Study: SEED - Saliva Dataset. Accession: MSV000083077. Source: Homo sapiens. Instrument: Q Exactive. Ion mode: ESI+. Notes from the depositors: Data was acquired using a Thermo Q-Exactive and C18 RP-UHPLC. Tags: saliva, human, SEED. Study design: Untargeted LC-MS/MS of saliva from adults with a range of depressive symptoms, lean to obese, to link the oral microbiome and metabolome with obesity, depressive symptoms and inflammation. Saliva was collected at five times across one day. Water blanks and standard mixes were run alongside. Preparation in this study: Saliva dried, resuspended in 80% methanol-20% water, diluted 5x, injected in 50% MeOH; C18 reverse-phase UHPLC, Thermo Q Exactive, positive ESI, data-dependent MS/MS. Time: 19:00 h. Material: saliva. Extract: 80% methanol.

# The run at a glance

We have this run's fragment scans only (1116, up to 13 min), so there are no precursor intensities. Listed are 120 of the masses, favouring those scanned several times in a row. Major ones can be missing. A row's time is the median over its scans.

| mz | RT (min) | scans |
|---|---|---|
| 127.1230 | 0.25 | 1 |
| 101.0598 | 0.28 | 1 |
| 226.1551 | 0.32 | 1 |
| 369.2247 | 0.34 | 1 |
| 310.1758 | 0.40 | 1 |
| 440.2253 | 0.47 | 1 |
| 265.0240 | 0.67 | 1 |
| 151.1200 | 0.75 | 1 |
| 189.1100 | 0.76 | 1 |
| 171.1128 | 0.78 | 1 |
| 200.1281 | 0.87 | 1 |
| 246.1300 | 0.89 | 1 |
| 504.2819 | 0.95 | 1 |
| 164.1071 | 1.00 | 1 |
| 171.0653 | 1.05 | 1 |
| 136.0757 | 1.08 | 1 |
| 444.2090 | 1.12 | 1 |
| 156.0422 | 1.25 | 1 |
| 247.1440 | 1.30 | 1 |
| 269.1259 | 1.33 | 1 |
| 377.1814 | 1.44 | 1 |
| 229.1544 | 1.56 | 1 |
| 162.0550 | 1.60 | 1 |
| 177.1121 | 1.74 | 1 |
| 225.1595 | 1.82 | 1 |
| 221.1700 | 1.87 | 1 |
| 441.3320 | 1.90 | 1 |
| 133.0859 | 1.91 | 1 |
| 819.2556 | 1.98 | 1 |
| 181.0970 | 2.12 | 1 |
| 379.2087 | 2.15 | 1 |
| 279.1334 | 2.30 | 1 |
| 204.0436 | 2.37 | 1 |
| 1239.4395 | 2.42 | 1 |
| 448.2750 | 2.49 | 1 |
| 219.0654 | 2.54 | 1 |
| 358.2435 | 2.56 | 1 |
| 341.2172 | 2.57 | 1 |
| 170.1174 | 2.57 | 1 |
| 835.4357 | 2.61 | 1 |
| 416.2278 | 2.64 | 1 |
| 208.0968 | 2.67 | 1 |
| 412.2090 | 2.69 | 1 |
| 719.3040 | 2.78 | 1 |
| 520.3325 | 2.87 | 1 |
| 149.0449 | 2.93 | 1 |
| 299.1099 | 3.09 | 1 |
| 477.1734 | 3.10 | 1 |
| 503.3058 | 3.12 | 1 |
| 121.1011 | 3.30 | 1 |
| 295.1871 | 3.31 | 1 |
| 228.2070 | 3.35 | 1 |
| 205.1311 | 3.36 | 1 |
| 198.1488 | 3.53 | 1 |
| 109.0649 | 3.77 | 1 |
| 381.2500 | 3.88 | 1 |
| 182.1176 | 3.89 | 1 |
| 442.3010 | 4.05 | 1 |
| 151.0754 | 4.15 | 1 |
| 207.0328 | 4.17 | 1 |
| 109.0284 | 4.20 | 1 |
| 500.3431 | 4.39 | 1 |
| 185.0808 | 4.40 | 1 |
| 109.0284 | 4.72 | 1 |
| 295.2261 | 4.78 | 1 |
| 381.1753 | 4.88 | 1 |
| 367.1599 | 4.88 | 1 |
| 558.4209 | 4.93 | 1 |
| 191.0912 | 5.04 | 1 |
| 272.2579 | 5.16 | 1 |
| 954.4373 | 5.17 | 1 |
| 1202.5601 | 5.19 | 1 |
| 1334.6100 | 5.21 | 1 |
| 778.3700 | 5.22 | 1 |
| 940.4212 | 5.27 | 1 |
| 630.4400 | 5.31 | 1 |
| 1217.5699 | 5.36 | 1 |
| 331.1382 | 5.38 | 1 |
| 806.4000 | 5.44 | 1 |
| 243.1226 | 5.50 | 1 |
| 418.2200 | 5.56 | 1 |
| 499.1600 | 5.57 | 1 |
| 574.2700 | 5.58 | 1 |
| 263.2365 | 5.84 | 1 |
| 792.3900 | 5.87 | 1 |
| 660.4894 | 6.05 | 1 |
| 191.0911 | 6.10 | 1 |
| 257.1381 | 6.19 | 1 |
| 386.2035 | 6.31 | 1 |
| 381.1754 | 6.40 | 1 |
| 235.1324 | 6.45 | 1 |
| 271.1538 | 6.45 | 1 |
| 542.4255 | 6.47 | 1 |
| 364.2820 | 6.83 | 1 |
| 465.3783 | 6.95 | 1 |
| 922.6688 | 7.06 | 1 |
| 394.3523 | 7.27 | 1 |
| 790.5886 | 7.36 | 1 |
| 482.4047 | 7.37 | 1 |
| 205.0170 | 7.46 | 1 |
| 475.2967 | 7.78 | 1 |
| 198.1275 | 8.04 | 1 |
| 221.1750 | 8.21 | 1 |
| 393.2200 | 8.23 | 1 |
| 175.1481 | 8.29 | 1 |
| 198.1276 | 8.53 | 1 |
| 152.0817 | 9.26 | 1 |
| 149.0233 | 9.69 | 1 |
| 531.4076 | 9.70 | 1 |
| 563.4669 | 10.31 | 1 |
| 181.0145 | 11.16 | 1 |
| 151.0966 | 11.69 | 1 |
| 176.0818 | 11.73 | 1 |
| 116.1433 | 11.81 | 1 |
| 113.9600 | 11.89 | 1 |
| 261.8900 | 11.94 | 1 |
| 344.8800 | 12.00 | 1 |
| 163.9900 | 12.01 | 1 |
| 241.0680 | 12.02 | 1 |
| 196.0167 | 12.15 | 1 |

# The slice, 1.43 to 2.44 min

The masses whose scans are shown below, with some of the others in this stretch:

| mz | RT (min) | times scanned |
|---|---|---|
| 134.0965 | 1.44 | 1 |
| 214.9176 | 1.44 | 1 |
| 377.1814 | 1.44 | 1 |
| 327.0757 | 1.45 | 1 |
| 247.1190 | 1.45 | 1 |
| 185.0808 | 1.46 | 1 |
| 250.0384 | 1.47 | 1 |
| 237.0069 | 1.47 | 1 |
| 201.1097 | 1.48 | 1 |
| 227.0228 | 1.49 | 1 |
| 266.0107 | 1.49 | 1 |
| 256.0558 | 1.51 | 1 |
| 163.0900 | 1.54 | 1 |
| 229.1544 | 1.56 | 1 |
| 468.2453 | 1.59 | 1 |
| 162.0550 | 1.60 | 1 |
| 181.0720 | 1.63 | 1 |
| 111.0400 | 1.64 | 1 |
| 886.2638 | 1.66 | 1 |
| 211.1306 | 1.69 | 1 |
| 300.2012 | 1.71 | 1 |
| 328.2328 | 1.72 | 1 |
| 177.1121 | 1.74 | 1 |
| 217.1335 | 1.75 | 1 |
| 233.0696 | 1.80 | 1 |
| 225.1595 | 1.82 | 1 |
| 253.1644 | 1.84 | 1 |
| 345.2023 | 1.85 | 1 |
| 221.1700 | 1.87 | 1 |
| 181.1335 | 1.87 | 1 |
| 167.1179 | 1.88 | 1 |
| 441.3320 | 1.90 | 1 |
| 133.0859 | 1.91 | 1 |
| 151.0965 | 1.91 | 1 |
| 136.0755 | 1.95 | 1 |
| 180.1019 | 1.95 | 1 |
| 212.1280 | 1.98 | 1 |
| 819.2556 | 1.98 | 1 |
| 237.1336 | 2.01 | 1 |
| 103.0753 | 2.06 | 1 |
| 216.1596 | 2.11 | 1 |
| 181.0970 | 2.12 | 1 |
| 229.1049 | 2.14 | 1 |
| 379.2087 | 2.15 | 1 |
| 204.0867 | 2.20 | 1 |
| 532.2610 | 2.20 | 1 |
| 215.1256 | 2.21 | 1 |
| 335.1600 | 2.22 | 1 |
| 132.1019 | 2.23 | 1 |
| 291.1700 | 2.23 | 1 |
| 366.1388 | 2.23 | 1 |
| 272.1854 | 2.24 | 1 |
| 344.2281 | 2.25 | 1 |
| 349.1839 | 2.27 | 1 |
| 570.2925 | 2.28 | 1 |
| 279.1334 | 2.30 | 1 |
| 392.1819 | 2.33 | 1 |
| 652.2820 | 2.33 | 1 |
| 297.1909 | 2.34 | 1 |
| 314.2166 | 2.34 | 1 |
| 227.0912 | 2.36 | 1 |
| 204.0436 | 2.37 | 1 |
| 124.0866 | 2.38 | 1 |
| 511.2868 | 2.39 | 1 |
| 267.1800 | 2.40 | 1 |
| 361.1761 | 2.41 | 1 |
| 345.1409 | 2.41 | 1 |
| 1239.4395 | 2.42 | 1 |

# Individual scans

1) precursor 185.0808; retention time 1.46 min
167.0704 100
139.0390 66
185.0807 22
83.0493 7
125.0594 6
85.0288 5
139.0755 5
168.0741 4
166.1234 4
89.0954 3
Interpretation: Likely formula C9H12O4 ([M+H]+, ion C9H13O4+).
Possible structures for C9H12O4 [M+H]+ (probability): 3-hydroxy-2-(3-hydroxypropyl)-6-methylpyran-4-one, Cc1cc(=O)c(O)c(CCCO)o1, p=0.11 | 3-hydroxy-2-(2-hydroxypropyl)-6-methylpyran-4-one, Cc1cc(=O)c(O)c(CC(C)O)o1, p=0.11 | Cc1cc(O)c(CC(C)O)c(=O)o1 (in silico), p=0.06 | not listed, p=0.72
Peak formulas, by exact mass: 185.0807 = C9H13O4+ (precursor) | 167.0704 = C9H11O3+ | 139.0755 = C8H11O2+ | 139.0390 = C7H7O3+ | 125.0594 = C7H9O2+ | 85.0288 = C4H5O2+ | 83.0493 = C5H7O+

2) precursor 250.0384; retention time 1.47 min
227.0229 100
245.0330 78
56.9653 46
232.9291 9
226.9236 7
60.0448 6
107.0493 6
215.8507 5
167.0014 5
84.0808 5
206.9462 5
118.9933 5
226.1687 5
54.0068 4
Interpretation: Probably not a sample metabolite as such: calcium adduct ion, CaC7H15N2O3Cl+.

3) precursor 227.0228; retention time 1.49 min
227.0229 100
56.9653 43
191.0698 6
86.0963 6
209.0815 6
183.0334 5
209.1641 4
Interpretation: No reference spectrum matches. No confident formula. Neutral losses: CO2 to 183.0334.

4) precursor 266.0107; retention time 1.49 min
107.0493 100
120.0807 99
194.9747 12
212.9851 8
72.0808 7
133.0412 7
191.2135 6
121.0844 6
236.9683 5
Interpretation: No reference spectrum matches. No confident formula. Low-mass fragments fit 107.0493 C7H7O+.

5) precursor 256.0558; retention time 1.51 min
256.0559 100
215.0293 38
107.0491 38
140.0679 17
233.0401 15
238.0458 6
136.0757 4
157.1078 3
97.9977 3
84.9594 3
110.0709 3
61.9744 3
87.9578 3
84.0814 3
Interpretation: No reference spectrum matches. No confident formula. Neutral losses: H2O to 238.0458. Low-mass fragments fit 110.0709 C5H8N3+.

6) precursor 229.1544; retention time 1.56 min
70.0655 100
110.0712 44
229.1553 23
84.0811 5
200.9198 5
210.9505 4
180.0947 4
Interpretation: The ion is C11H21N2O3+. Possibly formed in the source.
Peak formulas, by exact mass: 229.1553 = C11H21N2O3+ (precursor) | 84.0811 = C5H10N+ | 70.0655 = C4H8N+

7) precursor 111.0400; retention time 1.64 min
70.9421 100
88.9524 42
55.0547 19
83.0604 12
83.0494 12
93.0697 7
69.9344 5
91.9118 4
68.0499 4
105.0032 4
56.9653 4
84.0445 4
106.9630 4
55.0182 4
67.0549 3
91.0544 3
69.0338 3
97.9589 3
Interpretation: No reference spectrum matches. No confident formula.

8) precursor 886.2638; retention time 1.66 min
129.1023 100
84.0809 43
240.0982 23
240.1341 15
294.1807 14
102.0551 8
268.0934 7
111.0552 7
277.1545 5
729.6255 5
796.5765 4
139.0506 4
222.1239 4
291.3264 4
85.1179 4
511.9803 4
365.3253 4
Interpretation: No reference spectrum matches. No confident formula. Low-mass fragments fit 129.1023 C6H13N2O+, 111.0552 C5H7N2O+, 102.0551 C4H8NO2+, 84.0809 C5H10N+.

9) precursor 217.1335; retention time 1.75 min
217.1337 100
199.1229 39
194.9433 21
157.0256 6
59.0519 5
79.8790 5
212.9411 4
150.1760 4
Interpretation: Likely formula C13H16N2O ([M+H]+, ion C13H17N2O+).

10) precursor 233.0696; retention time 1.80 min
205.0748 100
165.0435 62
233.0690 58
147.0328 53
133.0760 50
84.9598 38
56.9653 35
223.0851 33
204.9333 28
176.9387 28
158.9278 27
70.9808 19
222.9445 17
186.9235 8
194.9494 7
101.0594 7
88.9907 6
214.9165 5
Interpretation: Probably not a sample metabolite as such: calcium adduct ion, CaC8H17O5+.

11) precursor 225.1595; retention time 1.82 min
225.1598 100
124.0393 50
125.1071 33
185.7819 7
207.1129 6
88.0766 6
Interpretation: Likely formula C12H20N2O2 ([M+H]+, ion C12H21N2O2+).
Peak formulas, by exact mass: 225.1598 = C12H21N2O2+ (precursor) | 125.1071 = C7H13N2+ | 124.0393 = C6H6NO2+ | 88.0766 = C4H10NO+

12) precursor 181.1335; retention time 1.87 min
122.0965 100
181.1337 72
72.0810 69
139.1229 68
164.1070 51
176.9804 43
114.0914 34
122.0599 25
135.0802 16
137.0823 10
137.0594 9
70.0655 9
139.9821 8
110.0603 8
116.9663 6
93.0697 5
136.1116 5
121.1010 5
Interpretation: Likely formula C10H16N2O ([M+H]+, ion C10H17N2O+).
Peak formulas, by exact mass: 181.1337 = C10H17N2O+ (precursor) | 164.1070 = C10H14NO+ | 139.1229 = C8H15N2+ | 136.1116 = C9H14N+ | 135.0802 = C9H11O+ | 122.0965 = C8H12N+ | 122.0599 = C7H8NO+ | 121.1010 = C9H13+ | 114.0914 = C6H12NO+ | 110.0603 = C6H8NO+ | 93.0697 = C7H9+ | 72.0810 = C4H10N+ | 70.0655 = C4H8N+

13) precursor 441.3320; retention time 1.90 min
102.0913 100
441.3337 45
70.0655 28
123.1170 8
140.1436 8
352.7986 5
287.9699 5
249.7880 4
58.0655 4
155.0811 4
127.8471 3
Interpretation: Likely formula C24H44N2O5 ([M+H]+, ion C24H45N2O5+).
Peak formulas, by exact mass: 441.3337 = C24H45N2O5+ (precursor) | 140.1436 = C9H18N+ | 123.1170 = C9H15+ | 102.0913 = C5H12NO+ | 70.0655 = C4H8N+ | 58.0655 = C3H8N+

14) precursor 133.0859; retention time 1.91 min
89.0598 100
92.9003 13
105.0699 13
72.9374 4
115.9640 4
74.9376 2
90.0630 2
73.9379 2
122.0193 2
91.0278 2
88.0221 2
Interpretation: Likely formula C6H12O3 ([M+H]+, ion C6H13O3+).
Possible structures for C6H12O3 [M+H]+ (probability): Paraldehyde, CC1OC(C)OC(C)O1, p=0.34 | 9-Crown-3, C1COCCOCCO1, p=0.19 | not listed, p=0.47
Peak formulas, by exact mass: 89.0598 = C4H9O2+

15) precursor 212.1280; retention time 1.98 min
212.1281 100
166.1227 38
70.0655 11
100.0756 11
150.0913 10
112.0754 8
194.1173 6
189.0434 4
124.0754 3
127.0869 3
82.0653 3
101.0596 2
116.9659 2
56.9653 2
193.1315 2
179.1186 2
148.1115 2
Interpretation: Likely formula C11H17NO3 ([M+H]+, ion C11H18NO3+).
Possible structures for C11H17NO3 [M+H]+ (probability): C#CCCCC(=O)NC(C(=O)O)C(C)C (in silico), p=0.12 | C#CCCCC(=O)NCCCCC(=O)O (in silico), p=0.06 | not listed, p=0.82
Peak formulas, by exact mass: 212.1281 = C11H18NO3+ (precursor) | 194.1173 = C11H16NO2+ | 166.1227 = C10H16NO+ | 150.0913 = C9H12NO+ | 148.1115 = C10H14N+ | 124.0754 = C7H10NO+ | 112.0754 = C6H10NO+ | 101.0596 = C5H9O2+ | 100.0756 = C5H10NO+ | 82.0653 = C5H8N+ | 70.0655 = C4H8N+

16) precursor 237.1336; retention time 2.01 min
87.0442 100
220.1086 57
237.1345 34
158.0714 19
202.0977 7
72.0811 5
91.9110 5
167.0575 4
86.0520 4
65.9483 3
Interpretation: Likely formula C10H20O6 ([M+H]+, ion C10H21O6+). A better scan would help confirm this.
Possible structures for C10H20O6 [M+H]+ (probability): 2-[2-[2-(2-hydroxyethoxy)ethoxy]ethoxy]ethyl acetate, CC(=O)OCCOCCOCCOCCO (in silico), p=0.20 | not listed, p=0.80
Peak formulas, by exact mass: 237.1345 = C10H21O6+ (precursor) | 87.0442 = C4H7O2+

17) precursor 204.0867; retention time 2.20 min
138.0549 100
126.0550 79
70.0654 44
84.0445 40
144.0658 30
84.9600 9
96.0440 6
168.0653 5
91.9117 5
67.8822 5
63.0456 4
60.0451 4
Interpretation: The ion is C8H14NO5+. Class: Organooxygen compounds.
Peak formulas, by exact mass: 168.0653 = C8H10NO3+ | 144.0658 = C6H10NO3+ | 138.0549 = C7H8NO2+ | 126.0550 = C6H8NO2+ | 96.0440 = C5H6NO+ | 84.0445 = C4H6NO+ | 70.0654 = C4H8N+

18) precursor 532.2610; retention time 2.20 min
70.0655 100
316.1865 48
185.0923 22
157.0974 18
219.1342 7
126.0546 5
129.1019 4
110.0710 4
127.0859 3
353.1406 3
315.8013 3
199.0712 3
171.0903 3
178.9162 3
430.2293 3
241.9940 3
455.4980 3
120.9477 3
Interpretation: Likely formula C22H37N5O10 ([M+H]+, ion C22H38N5O10+). Class: Polypeptides.
Peak formulas, by exact mass: 316.1865 = C14H26N3O5+ | 219.1342 = C9H19N2O4+ | 185.0923 = C8H13N2O3+ | 157.0974 = C7H13N2O2+ | 129.1019 = C6H13N2O+ | 126.0546 = C6H8NO2+ | 70.0655 = C4H8N+

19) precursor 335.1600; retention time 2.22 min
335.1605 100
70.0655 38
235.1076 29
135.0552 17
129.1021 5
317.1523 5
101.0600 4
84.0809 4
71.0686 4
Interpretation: Ion formula probably C17H23N2O5+.
Peak formulas, by exact mass: 335.1605 = C17H23N2O5+ (precursor) | 235.1076 = C12H15N2O3+ | 135.0552 = C7H7N2O+ | 129.1021 = C6H13N2O+ | 101.0600 = C5H9O2+ | 84.0809 = C5H10N+ | 70.0655 = C4H8N+

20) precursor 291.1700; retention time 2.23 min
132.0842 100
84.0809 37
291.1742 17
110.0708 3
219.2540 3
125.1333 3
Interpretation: Ion formula probably C16H23N2O3+. Much of the strong signal is not assigned to this ion.

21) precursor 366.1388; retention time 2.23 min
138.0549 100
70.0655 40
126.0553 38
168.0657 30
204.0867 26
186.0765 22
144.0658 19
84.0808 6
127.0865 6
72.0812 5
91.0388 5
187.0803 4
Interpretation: Tentatively Gal.beta.1-4GlcNAc, CC(=O)NC1C(O)OC(CO)C(OC2OC(CO)C(O)C(O)C2O)C1O or a related isomer (C14H25NO11, [M+H-H2O]+). Class: Organooxygen compounds.
Peak formulas, by exact mass: 204.0867 = C8H14NO5+ | 186.0765 = C8H12NO4+ | 168.0657 = C8H10NO3+ | 144.0658 = C6H10NO3+ | 138.0549 = C7H8NO2+ | 126.0553 = C6H8NO2+ | 91.0388 = C3H7O3+ | 84.0808 = C5H10N+ | 72.0812 = C4H10N+ | 70.0655 = C4H8N+

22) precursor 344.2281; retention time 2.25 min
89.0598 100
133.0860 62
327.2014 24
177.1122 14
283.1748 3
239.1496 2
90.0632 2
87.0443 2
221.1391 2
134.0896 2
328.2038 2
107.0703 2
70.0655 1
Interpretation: Best structure, with high confidence: heptaethylene glycol, OCCOCCOCCOCCOCCOCCOCCO (C14H30O8, [M+NH4]+). Class: Organooxygen compounds.
Possible structures for C14H30O8 [M+NH4]+ (probability): heptaethylene glycol, OCCOCCOCCOCCOCCOCCOCCO, p=0.96 | not listed, p=0.04
Peak formulas, by exact mass: 327.2014 = C14H31O8+ | 177.1122 = C8H17O4+ | 133.0860 = C6H13O3+ | 89.0598 = C4H9O2+

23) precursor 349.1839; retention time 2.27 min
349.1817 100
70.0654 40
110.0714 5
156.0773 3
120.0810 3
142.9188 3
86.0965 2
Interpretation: Appears at about the same time as scan 22, and together they fit one molecule, C14H30O8, as [M+NH4]+ there and [M+Na]+ here. Going by this scan only: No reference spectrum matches. No confident formula. Low-mass fragments fit 120.0810 C8H10N+, 110.0714 C5H8N3+, 86.0965 C5H12N+, 70.0654 C4H8N+.

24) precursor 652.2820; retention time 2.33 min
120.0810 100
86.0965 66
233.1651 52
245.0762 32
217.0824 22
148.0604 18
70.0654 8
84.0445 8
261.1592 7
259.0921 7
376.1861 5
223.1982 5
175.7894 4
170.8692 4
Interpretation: Likely formula C29H41N5O12 ([M+H]+, ion C29H42N5O12+). Class: Polypeptides.
Possible structures for C29H41N5O12 [M+H]+ (probability): CCC(C)C(NC(=O)C(N)Cc1ccccc1)C(=O)NC(CC(=O)O)C(=O)NC(CCC(=O)O)C(=O)NC(CCC(=O)O)C(=O)O (in silico), p=0.15 | CC(C)CC(NC(=O)C(N)Cc1ccccc1)C(=O)NC(CC(=O)O)C(=O)NC(CCC(=O)O)C(=O)NC(CCC(=O)O)C(=O)O (in silico), p=0.06 | not listed, p=0.79
Peak formulas, by exact mass: 376.1861 = C19H26N3O5+ | 261.1592 = C15H21N2O2+ | 259.0921 = C10H15N2O6+ | 245.0762 = C9H13N2O6+ | 233.1651 = C14H21N2O+ | 217.0824 = C8H13N2O5+ | 148.0604 = C5H10NO4+ | 120.0810 = C8H10N+ | 86.0965 = C5H12N+ | 84.0445 = C4H6NO+ | 70.0654 = C4H8N+

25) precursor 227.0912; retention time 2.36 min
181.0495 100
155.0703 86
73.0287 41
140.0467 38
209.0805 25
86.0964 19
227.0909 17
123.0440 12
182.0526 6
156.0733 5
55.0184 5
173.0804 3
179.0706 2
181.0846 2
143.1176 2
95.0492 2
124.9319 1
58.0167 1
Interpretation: Level 4: C11H14O5 | [M+H]+.
Peak formulas, by exact mass: 227.0909 = C11H15O5+ (precursor) | 209.0805 = C11H13O4+ | 181.0495 = C9H9O4+ | 155.0703 = C8H11O3+ | 140.0467 = C7H8O3+• | 123.0440 = C7H7O2+ | 73.0287 = C3H5O2+ | 55.0184 = C3H3O+

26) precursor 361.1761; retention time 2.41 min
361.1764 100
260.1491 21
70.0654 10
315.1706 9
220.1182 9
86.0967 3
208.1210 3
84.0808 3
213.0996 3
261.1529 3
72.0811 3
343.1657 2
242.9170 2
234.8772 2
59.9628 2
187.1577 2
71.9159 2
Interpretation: Likely formula C19H24N2O5 ([M+H]+, ion C19H25N2O5+).
Peak formulas, by exact mass: 361.1764 = C19H25N2O5+ (precursor) | 343.1657 = C19H23N2O4+ | 315.1706 = C18H23N2O3+ | 220.1182 = C9H18NO5+ | 213.0996 = C10H15NO4+• | 208.1210 = C11H16N2O2+• | 86.0967 = C5H12N+ | 84.0808 = C5H10N+ | 72.0811 = C4H10N+ | 70.0654 = C4H8N+

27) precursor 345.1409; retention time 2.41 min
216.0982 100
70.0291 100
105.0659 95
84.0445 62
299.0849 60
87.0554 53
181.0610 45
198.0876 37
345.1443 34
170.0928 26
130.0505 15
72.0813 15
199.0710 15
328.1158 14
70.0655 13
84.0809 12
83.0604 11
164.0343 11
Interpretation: Ion formula probably C13H21N4O7+.
Peak formulas, by exact mass: 345.1443 = C13H21N4O7+ (precursor) | 216.0982 = C8H14N3O4+ | 199.0710 = C8H11N2O4+ | 198.0876 = C8H12N3O3+ | 181.0610 = C8H9N2O3+ | 170.0928 = C7H12N3O2+ | 164.0343 = C8H6NO3+ | 130.0505 = C5H8NO3+ | 105.0659 = C3H9N2O2+ | 87.0554 = C3H7N2O+ | 84.0809 = C5H10N+ | 84.0445 = C4H6NO+ | 83.0604 = C4H7N2+ | 72.0813 = C4H10N+ | 70.0655 = C4H8N+ | 70.0291 = C3H4NO+

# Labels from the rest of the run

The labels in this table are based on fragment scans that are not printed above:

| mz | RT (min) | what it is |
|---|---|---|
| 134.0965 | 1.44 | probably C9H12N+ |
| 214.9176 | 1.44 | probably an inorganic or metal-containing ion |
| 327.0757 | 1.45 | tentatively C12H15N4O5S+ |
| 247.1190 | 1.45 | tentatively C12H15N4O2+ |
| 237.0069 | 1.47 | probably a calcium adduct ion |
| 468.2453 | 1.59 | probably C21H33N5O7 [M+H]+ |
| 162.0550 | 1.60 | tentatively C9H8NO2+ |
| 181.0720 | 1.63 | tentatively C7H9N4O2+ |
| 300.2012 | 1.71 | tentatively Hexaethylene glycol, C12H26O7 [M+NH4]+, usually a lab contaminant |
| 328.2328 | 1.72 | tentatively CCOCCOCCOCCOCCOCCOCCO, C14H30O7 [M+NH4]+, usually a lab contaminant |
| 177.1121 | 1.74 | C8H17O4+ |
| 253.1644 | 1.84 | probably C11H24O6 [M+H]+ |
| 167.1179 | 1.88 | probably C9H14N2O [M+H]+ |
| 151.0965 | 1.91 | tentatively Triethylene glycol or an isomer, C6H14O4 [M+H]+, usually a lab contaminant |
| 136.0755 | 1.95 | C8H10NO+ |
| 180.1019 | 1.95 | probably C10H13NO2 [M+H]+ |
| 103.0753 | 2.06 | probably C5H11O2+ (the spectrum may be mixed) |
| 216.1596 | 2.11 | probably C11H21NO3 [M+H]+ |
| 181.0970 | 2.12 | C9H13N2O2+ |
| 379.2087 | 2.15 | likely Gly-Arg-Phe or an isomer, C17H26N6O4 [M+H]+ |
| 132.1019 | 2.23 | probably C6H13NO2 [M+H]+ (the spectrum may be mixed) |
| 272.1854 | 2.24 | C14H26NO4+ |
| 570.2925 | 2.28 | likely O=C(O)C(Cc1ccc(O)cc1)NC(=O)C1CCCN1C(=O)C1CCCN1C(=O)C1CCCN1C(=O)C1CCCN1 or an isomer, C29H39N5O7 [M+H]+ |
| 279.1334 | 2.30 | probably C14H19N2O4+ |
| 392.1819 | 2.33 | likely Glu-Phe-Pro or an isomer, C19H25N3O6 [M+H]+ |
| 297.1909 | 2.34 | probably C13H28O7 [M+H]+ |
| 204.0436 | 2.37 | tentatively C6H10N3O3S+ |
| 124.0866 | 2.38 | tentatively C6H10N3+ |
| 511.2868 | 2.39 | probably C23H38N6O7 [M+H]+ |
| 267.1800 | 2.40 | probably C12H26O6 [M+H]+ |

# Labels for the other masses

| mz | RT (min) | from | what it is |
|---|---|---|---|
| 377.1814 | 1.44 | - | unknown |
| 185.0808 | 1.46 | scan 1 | probably C9H12O4 [M+H]+ |
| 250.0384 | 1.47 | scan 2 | probably a calcium adduct ion |
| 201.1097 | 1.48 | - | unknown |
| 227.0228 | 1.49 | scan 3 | unknown |
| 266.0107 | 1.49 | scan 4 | unknown |
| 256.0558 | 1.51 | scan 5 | unknown |
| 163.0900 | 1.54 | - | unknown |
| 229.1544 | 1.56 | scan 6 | C11H21N2O3+ |
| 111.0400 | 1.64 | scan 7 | unknown |
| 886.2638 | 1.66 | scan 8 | unknown |
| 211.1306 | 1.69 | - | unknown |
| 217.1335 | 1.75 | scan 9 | probably C13H16N2O [M+H]+ |
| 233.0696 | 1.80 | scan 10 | probably a calcium adduct ion |
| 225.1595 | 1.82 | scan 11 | probably C12H20N2O2 [M+H]+ |
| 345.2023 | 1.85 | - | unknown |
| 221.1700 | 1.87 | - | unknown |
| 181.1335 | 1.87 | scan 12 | probably C10H16N2O [M+H]+ |
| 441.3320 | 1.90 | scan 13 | probably C24H44N2O5 [M+H]+ |
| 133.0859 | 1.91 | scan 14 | probably C6H12O3 [M+H]+ |
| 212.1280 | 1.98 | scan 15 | probably C11H17NO3 [M+H]+ |
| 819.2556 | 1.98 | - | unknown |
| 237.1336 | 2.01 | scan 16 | probably C10H20O6 [M+H]+ |
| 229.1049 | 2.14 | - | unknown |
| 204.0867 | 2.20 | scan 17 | C8H14NO5+ |
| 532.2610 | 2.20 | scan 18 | probably C22H37N5O10 [M+H]+ |
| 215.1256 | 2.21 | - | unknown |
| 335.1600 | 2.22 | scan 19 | tentatively C17H23N2O5+ |
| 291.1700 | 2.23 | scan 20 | tentatively C16H23N2O3+ (the spectrum may be mixed) |
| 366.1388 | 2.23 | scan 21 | tentatively Gal.beta.1-4GlcNAc or an isomer, C14H25NO11 [M+H-H2O]+ |
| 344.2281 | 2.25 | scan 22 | heptaethylene glycol, C14H30O8 [M+NH4]+, usually a lab contaminant |
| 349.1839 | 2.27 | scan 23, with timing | probably [M+Na]+ of the molecule that gives 344.2281 (heptaethylene glycol), usually a lab contaminant |
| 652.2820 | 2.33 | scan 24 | probably C29H41N5O12 [M+H]+ |
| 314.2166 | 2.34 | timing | probably [M+NH4]+ of the molecule that gives 297.1909 (C13H28O7) |
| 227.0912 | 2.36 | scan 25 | probably C11H14O5 [M+H]+ |
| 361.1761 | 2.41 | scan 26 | probably C19H24N2O5 [M+H]+ |
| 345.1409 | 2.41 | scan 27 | tentatively C13H21N4O7+ |
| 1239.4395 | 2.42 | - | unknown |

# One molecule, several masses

- At 2.25 min, 2 masses probably come from one molecule, heptaethylene glycol (C14H30O8), usually a lab contaminant: 344.2281 [M+NH4]+ and 349.1839 [M+Na]+.
- At 2.34 min, 2 masses probably come from one molecule, C13H28O7: 297.1909 [M+H]+ and 314.2166 [M+NH4]+.